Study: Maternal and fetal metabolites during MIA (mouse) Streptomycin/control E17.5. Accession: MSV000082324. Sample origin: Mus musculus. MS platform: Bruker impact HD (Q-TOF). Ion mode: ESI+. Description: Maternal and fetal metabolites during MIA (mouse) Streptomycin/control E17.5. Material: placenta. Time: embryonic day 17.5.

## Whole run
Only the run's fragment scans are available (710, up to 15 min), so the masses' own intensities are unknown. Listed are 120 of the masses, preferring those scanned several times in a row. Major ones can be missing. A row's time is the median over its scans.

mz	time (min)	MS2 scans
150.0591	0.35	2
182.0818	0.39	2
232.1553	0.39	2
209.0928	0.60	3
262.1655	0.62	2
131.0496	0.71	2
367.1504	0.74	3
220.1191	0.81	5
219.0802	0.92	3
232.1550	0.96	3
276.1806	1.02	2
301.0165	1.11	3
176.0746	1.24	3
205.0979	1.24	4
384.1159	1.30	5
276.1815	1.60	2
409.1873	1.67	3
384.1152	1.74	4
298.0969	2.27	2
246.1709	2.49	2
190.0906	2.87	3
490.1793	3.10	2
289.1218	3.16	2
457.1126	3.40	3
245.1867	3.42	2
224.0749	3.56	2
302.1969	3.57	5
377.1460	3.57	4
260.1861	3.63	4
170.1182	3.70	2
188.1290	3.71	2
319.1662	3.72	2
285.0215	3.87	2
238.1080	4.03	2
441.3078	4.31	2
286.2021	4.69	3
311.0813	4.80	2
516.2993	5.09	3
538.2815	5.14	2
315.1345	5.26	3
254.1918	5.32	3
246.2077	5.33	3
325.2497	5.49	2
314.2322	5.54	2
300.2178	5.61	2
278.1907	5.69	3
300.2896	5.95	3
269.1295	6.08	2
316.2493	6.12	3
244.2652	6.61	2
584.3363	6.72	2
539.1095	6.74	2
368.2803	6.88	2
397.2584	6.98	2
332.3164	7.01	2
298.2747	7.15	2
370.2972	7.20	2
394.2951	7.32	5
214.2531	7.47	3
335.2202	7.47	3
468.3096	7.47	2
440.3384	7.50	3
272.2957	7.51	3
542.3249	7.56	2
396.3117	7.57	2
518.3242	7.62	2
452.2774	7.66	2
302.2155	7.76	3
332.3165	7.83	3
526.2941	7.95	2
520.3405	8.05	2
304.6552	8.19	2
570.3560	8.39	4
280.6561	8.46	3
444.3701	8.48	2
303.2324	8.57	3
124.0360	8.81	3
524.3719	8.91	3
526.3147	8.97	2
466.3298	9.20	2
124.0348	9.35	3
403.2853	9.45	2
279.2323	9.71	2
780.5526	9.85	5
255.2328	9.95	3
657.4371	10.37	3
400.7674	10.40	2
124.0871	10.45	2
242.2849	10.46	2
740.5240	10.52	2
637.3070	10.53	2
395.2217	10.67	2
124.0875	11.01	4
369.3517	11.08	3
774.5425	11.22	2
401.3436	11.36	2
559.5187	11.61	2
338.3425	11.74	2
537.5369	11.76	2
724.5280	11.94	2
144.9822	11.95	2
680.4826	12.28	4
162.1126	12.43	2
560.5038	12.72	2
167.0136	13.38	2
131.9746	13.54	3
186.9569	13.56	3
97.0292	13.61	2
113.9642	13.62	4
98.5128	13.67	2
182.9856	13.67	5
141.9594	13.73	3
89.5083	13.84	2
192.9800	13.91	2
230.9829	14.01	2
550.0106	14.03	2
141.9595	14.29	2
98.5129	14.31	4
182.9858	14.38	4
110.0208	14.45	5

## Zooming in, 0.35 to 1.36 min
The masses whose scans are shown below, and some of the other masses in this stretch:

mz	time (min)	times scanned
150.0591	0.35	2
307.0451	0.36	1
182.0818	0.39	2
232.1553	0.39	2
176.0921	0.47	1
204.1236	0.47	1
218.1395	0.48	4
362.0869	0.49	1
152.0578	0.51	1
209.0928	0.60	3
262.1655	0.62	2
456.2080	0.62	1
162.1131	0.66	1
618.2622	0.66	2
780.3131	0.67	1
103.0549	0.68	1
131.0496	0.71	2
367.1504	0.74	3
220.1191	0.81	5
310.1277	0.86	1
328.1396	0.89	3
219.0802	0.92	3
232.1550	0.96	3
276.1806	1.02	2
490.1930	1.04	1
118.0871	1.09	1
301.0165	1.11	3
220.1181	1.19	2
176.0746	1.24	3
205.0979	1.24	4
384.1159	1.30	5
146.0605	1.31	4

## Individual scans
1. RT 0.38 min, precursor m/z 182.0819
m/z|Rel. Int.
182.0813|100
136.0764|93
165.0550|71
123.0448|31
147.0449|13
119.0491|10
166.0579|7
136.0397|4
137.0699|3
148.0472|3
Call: Level 2: Tyrosine | C9H11NO3 | [M+H]+ | C(c1ccc(O)cc1)C(N)C(=O)O

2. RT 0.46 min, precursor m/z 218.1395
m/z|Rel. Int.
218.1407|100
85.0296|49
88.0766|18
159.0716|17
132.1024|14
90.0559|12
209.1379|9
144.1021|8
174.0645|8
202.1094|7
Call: Fragments: 132.1024 C6H14NO2+, 90.0559 C3H8NO2+, 88.0766 C4H10NO+, 85.0296 C4H5O2+. The ion is C10H20NO4+. Estimated probability 0.98.

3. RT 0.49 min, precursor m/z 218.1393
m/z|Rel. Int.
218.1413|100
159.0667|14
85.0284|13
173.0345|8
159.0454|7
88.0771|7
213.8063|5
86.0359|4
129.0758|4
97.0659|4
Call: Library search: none. No confident formula. Neutral losses: C3H9N to 159.0667. By mass alone: 97.0659 C6H9O+, 85.0284 C4H5O2+.

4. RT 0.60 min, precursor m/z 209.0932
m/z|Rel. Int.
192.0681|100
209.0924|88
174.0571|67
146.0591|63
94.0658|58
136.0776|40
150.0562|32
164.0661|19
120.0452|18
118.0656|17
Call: The ion is C10H13N2O3+. A better scan would help confirm this.

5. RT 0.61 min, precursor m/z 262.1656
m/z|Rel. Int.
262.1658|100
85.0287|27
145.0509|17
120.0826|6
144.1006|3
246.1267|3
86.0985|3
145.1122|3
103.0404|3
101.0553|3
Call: Fragments: 145.0509 C6H9O4+, 103.0404 C4H7O3+, 85.0287 C4H5O2+. Ion formula probably C12H24NO5+. Estimated probability 0.76.

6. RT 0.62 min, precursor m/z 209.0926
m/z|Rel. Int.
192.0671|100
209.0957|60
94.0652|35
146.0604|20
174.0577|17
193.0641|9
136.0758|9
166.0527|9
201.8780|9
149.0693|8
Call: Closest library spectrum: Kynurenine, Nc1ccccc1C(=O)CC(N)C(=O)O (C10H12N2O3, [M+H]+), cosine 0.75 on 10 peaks; too weak to name it. Tentative formulas, best first: C10H13N2O3+ 0.90. If right, neutral C10H12N2O3, [M+H]+. Neutral losses: NH3 to 192.0671. By mass alone: 94.0652 C6H8N+.

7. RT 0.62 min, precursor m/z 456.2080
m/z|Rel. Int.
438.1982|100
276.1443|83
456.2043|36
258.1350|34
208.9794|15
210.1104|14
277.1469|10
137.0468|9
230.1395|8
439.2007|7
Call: Likely formula C18H33NO12 ([M+H]+, ion C18H34NO12+). Estimated probability 0.93.

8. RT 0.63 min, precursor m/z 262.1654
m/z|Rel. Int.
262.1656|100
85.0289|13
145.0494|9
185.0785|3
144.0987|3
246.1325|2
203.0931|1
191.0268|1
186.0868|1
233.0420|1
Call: Ion formula probably C12H24NO5+. A better scan would help confirm this. Estimated probability 0.79.

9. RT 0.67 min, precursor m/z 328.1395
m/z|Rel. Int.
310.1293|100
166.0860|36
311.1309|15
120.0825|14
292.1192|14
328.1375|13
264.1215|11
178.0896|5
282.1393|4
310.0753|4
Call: Fragments: 310.1293 C15H20NO6+, 292.1192 C15H18NO5+. The ion is C15H22NO7+. Estimated probability 0.99.

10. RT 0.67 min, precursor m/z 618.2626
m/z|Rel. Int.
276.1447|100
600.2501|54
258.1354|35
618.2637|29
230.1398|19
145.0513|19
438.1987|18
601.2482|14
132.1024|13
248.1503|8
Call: Likely formula C24H43NO17 ([M+H]+, ion C24H44NO17+). Estimated probability 0.85.

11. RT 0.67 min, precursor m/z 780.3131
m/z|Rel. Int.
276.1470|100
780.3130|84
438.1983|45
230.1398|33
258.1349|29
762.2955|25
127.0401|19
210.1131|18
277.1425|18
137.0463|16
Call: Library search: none. No confident formula. By mass alone: 137.0463 C5H5N4O+, 127.0401 C6H7O3+.

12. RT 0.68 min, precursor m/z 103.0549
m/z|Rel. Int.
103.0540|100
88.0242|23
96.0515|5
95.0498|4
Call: The ion is C8H7+. May be an in-source fragment.

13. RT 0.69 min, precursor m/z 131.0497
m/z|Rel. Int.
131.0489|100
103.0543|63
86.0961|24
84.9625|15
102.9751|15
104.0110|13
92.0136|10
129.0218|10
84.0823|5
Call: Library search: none. No confident formula. Neutral losses: CO to 103.0543. By mass alone: 103.0543 C8H7+.

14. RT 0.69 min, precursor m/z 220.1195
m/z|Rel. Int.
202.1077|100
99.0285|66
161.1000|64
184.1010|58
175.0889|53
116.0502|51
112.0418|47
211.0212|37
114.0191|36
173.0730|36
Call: Ion formula probably C9H18NO5+. A better scan would help confirm this.

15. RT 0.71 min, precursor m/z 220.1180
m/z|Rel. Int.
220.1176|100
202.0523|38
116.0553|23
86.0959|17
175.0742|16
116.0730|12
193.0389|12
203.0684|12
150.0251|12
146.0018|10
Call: Ion formula probably C9H18NO5+. A better scan would help confirm this.

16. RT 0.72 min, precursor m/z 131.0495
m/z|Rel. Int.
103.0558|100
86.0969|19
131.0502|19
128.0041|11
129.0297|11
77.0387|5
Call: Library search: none. No confident formula. Neutral losses: CO to 103.0558.

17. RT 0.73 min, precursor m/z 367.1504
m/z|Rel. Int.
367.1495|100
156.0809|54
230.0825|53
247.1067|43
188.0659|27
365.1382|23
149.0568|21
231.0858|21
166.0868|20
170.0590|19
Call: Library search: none. No confident formula. By mass alone: 156.0809 C11H10N+.

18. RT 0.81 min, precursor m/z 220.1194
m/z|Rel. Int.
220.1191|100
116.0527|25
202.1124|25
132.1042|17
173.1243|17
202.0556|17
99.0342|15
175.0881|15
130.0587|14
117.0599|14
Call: Ion formula probably C9H18NO5+. A better scan would help confirm this.

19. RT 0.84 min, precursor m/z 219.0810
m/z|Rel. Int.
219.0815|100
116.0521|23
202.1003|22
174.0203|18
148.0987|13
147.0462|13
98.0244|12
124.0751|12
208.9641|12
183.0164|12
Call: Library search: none. No confident formula. By mass alone: 98.0244 C4H4NO2+.

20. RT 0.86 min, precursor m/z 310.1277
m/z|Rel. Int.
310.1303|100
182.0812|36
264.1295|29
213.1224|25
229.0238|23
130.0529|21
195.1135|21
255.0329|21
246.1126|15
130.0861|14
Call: Ion formula probably C15H20NO6+. A better scan would help confirm this.

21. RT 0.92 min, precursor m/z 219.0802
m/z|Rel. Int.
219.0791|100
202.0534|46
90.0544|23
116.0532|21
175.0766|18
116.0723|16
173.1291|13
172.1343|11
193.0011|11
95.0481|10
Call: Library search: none. No confident formula. Neutral losses: NH3 to 202.0534.

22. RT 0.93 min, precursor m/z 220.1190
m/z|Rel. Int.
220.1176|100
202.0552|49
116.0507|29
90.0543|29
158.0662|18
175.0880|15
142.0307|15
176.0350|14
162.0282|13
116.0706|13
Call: Ion formula probably C9H18NO5+. A better scan would help confirm this.

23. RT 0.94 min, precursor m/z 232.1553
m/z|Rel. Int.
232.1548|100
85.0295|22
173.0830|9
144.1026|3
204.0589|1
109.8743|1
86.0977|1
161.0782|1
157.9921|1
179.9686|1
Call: Assigned ions: 144.1026 C7H14NO2+, 86.0977 C5H12N+, 85.0295 C4H5O2+. acylcarnitine; CAR 4:0; C11H21NO4; [M+H]+.

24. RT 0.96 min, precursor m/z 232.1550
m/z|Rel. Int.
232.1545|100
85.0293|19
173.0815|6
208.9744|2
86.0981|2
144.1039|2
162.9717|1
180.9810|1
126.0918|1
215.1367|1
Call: Peaks explained: 173.0815 C8H13O4+, 126.0918 C7H12NO+, 85.0293 C4H5O2+. [M+H]+ of CAR 4:0, C11H21NO4 (rule-based lipid annotation).

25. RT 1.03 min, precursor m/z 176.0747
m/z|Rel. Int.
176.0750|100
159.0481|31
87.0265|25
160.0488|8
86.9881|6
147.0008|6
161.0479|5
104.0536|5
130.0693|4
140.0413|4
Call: Likely formula C7H13NO2S ([M+H]+, ion C7H14NO2S+). A better scan would help confirm this. Estimated probability 0.78.

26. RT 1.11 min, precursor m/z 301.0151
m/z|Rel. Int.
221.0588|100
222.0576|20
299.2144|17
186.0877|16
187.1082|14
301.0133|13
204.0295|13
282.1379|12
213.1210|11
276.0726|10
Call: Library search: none. No confident formula. Neutral losses: SO3 to 221.0588.

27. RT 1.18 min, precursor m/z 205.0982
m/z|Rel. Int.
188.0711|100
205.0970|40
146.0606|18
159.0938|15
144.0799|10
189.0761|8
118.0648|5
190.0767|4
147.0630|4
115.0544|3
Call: Likely Tryptophan, NC(Cc1c[nH]c2ccccc12)C(=O)O (C11H12N2O2, [M+H]+). A better scan would help confirm this. Estimated probability 0.71.
Candidates for C11H12N2O2 [M+H]+, with the chance of each:
  Tryptophan, NC(Cc1c[nH]c2ccccc12)C(=O)O (0.71)
  2-(1H-indol-3-ylmethylamino)acetic acid, O=C(O)CNCc1c[nH]c2ccccc12 (0.03)
  none of these (0.26)

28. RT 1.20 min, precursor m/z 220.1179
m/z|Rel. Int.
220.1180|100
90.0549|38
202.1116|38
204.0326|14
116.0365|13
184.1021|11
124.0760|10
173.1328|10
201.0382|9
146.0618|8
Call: The ion is C9H18NO5+. A better scan would help confirm this.

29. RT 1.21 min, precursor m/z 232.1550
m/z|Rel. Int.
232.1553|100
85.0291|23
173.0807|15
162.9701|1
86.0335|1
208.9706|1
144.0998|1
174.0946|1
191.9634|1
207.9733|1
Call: Peaks explained: 173.0807 C8H13O4+, 85.0291 C4H5O2+. The ion is C11H22NO4+. Estimated probability 1.00. Class: Fatty Acyls.

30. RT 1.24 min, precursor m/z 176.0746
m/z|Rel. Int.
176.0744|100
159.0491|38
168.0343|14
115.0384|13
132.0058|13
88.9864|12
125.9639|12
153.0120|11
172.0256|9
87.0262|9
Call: Assigned ions: 159.0491 C7H11O2S+, 87.0262 C4H7S+. Ion formula probably C7H14NO2S+.

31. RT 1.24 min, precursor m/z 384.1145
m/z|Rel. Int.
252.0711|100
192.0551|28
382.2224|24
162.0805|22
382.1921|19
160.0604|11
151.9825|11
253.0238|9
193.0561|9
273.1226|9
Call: Assigned product ions: 160.0604 C6H10NO4+, 151.9825 C2H2NO7+. [M+H]+ of C14H17N5O8; a weak lead is S-N6-succinyladenosine, O=C(O)CC(Nc1ncnc2c1ncn2C1OC(CO)C(O)C1O)C(=O)O or something close to it. Estimated probability 0.57.
Candidates for C14H17N5O8 [M+H]+, with the chance of each:
  S-N6-succinyladenosine, O=C(O)CC(Nc1ncnc2c1ncn2C1OC(CO)C(O)C1O)C(=O)O (0.47)
  none of these (0.53)

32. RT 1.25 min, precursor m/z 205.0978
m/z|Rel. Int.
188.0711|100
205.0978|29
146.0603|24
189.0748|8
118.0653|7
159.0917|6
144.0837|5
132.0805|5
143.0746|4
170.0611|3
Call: The precursor loses H3N (ammonia) to 188.0711. [M+H]+, C11H12N2O2, O=C(O)C(N)Cc1c[nH]c2ccccc12, Tryptophan [level 2] Could also be O=C(O)CNCc1c[nH]c2ccccc12.

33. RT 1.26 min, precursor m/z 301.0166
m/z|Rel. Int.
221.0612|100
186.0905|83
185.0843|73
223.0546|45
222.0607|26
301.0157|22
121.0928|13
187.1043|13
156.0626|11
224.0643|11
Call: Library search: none. No confident formula. Neutral losses: SO3 to 221.0612.

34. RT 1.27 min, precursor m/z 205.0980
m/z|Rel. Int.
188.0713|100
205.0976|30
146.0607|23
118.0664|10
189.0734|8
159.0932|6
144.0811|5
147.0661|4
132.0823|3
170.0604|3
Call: Level 2: Tryptophan | C11H12N2O2 | [M+H]+ | OC(=O)C(N)Cc1c[nH]c2ccccc12 The isomer O=C(O)CNCc1c[nH]c2ccccc12 fits about as well.

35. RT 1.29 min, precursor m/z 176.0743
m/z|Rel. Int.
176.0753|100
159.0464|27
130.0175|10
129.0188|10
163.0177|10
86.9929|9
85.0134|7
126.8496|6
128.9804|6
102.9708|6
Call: Ion formula probably C7H14NO2S+. A better scan would help confirm this.

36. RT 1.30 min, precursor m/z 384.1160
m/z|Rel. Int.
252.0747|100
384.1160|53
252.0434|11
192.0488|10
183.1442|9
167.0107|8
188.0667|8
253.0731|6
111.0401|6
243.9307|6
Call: Fragments: 252.0747 C9H10N5O4+, 188.0667 C6H10N3O4+. [M+H]+ of C14H17N5O8; best candidate, uncertain: S-N6-succinyladenosine, O=C(O)CC(Nc1ncnc2c1ncn2C1OC(CO)C(O)C1O)C(=O)O. Estimated probability 0.68.
Candidates for C14H17N5O8 [M+H]+, with the chance of each:
  S-N6-succinyladenosine, O=C(O)CC(Nc1ncnc2c1ncn2C1OC(CO)C(O)C1O)C(=O)O (0.68)
  none of these (0.32)

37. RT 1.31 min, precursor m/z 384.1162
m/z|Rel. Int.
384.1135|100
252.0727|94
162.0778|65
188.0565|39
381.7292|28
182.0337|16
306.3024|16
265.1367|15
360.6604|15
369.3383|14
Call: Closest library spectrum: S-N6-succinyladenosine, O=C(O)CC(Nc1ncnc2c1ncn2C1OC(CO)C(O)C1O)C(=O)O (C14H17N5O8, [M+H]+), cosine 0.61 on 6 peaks; too weak to name it. No confident formula.

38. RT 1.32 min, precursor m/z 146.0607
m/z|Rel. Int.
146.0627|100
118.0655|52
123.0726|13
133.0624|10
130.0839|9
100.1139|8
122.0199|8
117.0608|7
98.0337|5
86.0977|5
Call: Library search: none. Tentative formulas, best first: C9H8NO+ 0.21. Neutral losses: CO to 118.0655. By mass alone: 118.0655 C8H8N+.

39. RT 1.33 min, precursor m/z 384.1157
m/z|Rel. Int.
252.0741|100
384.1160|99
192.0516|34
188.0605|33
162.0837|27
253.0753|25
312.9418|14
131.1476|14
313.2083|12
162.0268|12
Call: Likely S-N6-succinyladenosine, O=C(O)CC(Nc1ncnc2c1ncn2C1OC(CO)C(O)C1O)C(=O)O (C14H17N5O8, [M+H]+). Estimated probability 0.78.
Candidates for C14H17N5O8 [M+H]+, with the chance of each:
  S-N6-succinyladenosine, O=C(O)CC(Nc1ncnc2c1ncn2C1OC(CO)C(O)C1O)C(=O)O (0.78)
  O=C(O)CN(CC(=O)O)c1ncnc2c1ncn2C1OC(CO)C(O)C1O (0.04)
  none of these (0.18)

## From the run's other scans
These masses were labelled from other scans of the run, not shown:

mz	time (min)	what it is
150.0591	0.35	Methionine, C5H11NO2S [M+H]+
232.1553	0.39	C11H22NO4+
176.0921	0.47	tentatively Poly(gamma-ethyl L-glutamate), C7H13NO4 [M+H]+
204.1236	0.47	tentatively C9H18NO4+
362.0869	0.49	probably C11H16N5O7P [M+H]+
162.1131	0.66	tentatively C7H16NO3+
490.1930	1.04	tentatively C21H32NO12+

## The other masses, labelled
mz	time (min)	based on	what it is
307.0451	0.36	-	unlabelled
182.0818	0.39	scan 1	putatively Tyrosine, C9H11NO3 [M+H]+
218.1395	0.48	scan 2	C10H20NO4+
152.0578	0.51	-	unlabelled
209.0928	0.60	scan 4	probably C10H13N2O3+
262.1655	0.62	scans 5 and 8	tentatively C12H24NO5+
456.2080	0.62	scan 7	probably C18H33NO12 [M+H]+
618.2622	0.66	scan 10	probably C24H43NO17 [M+H]+
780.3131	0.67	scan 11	unlabelled
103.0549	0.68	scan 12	probably C8H7+
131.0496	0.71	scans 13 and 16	unlabelled
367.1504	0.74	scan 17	unlabelled
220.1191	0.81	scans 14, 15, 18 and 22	tentatively C9H18NO5+
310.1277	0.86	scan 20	tentatively C15H20NO6+
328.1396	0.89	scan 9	C15H22NO7+
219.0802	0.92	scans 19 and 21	unlabelled
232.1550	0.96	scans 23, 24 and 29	CAR 4:0, C11H21NO4 [M+H]+
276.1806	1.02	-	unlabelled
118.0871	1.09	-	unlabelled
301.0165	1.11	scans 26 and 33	unlabelled
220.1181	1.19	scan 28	probably C9H18NO5+
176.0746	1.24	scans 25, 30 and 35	probably C7H13NO2S [M+H]+
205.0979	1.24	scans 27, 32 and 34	likely Tryptophan, C11H12N2O2 [M+H]+
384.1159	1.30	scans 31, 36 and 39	likely S-N6-succinyladenosine, C14H17N5O8 [M+H]+
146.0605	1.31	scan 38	unlabelled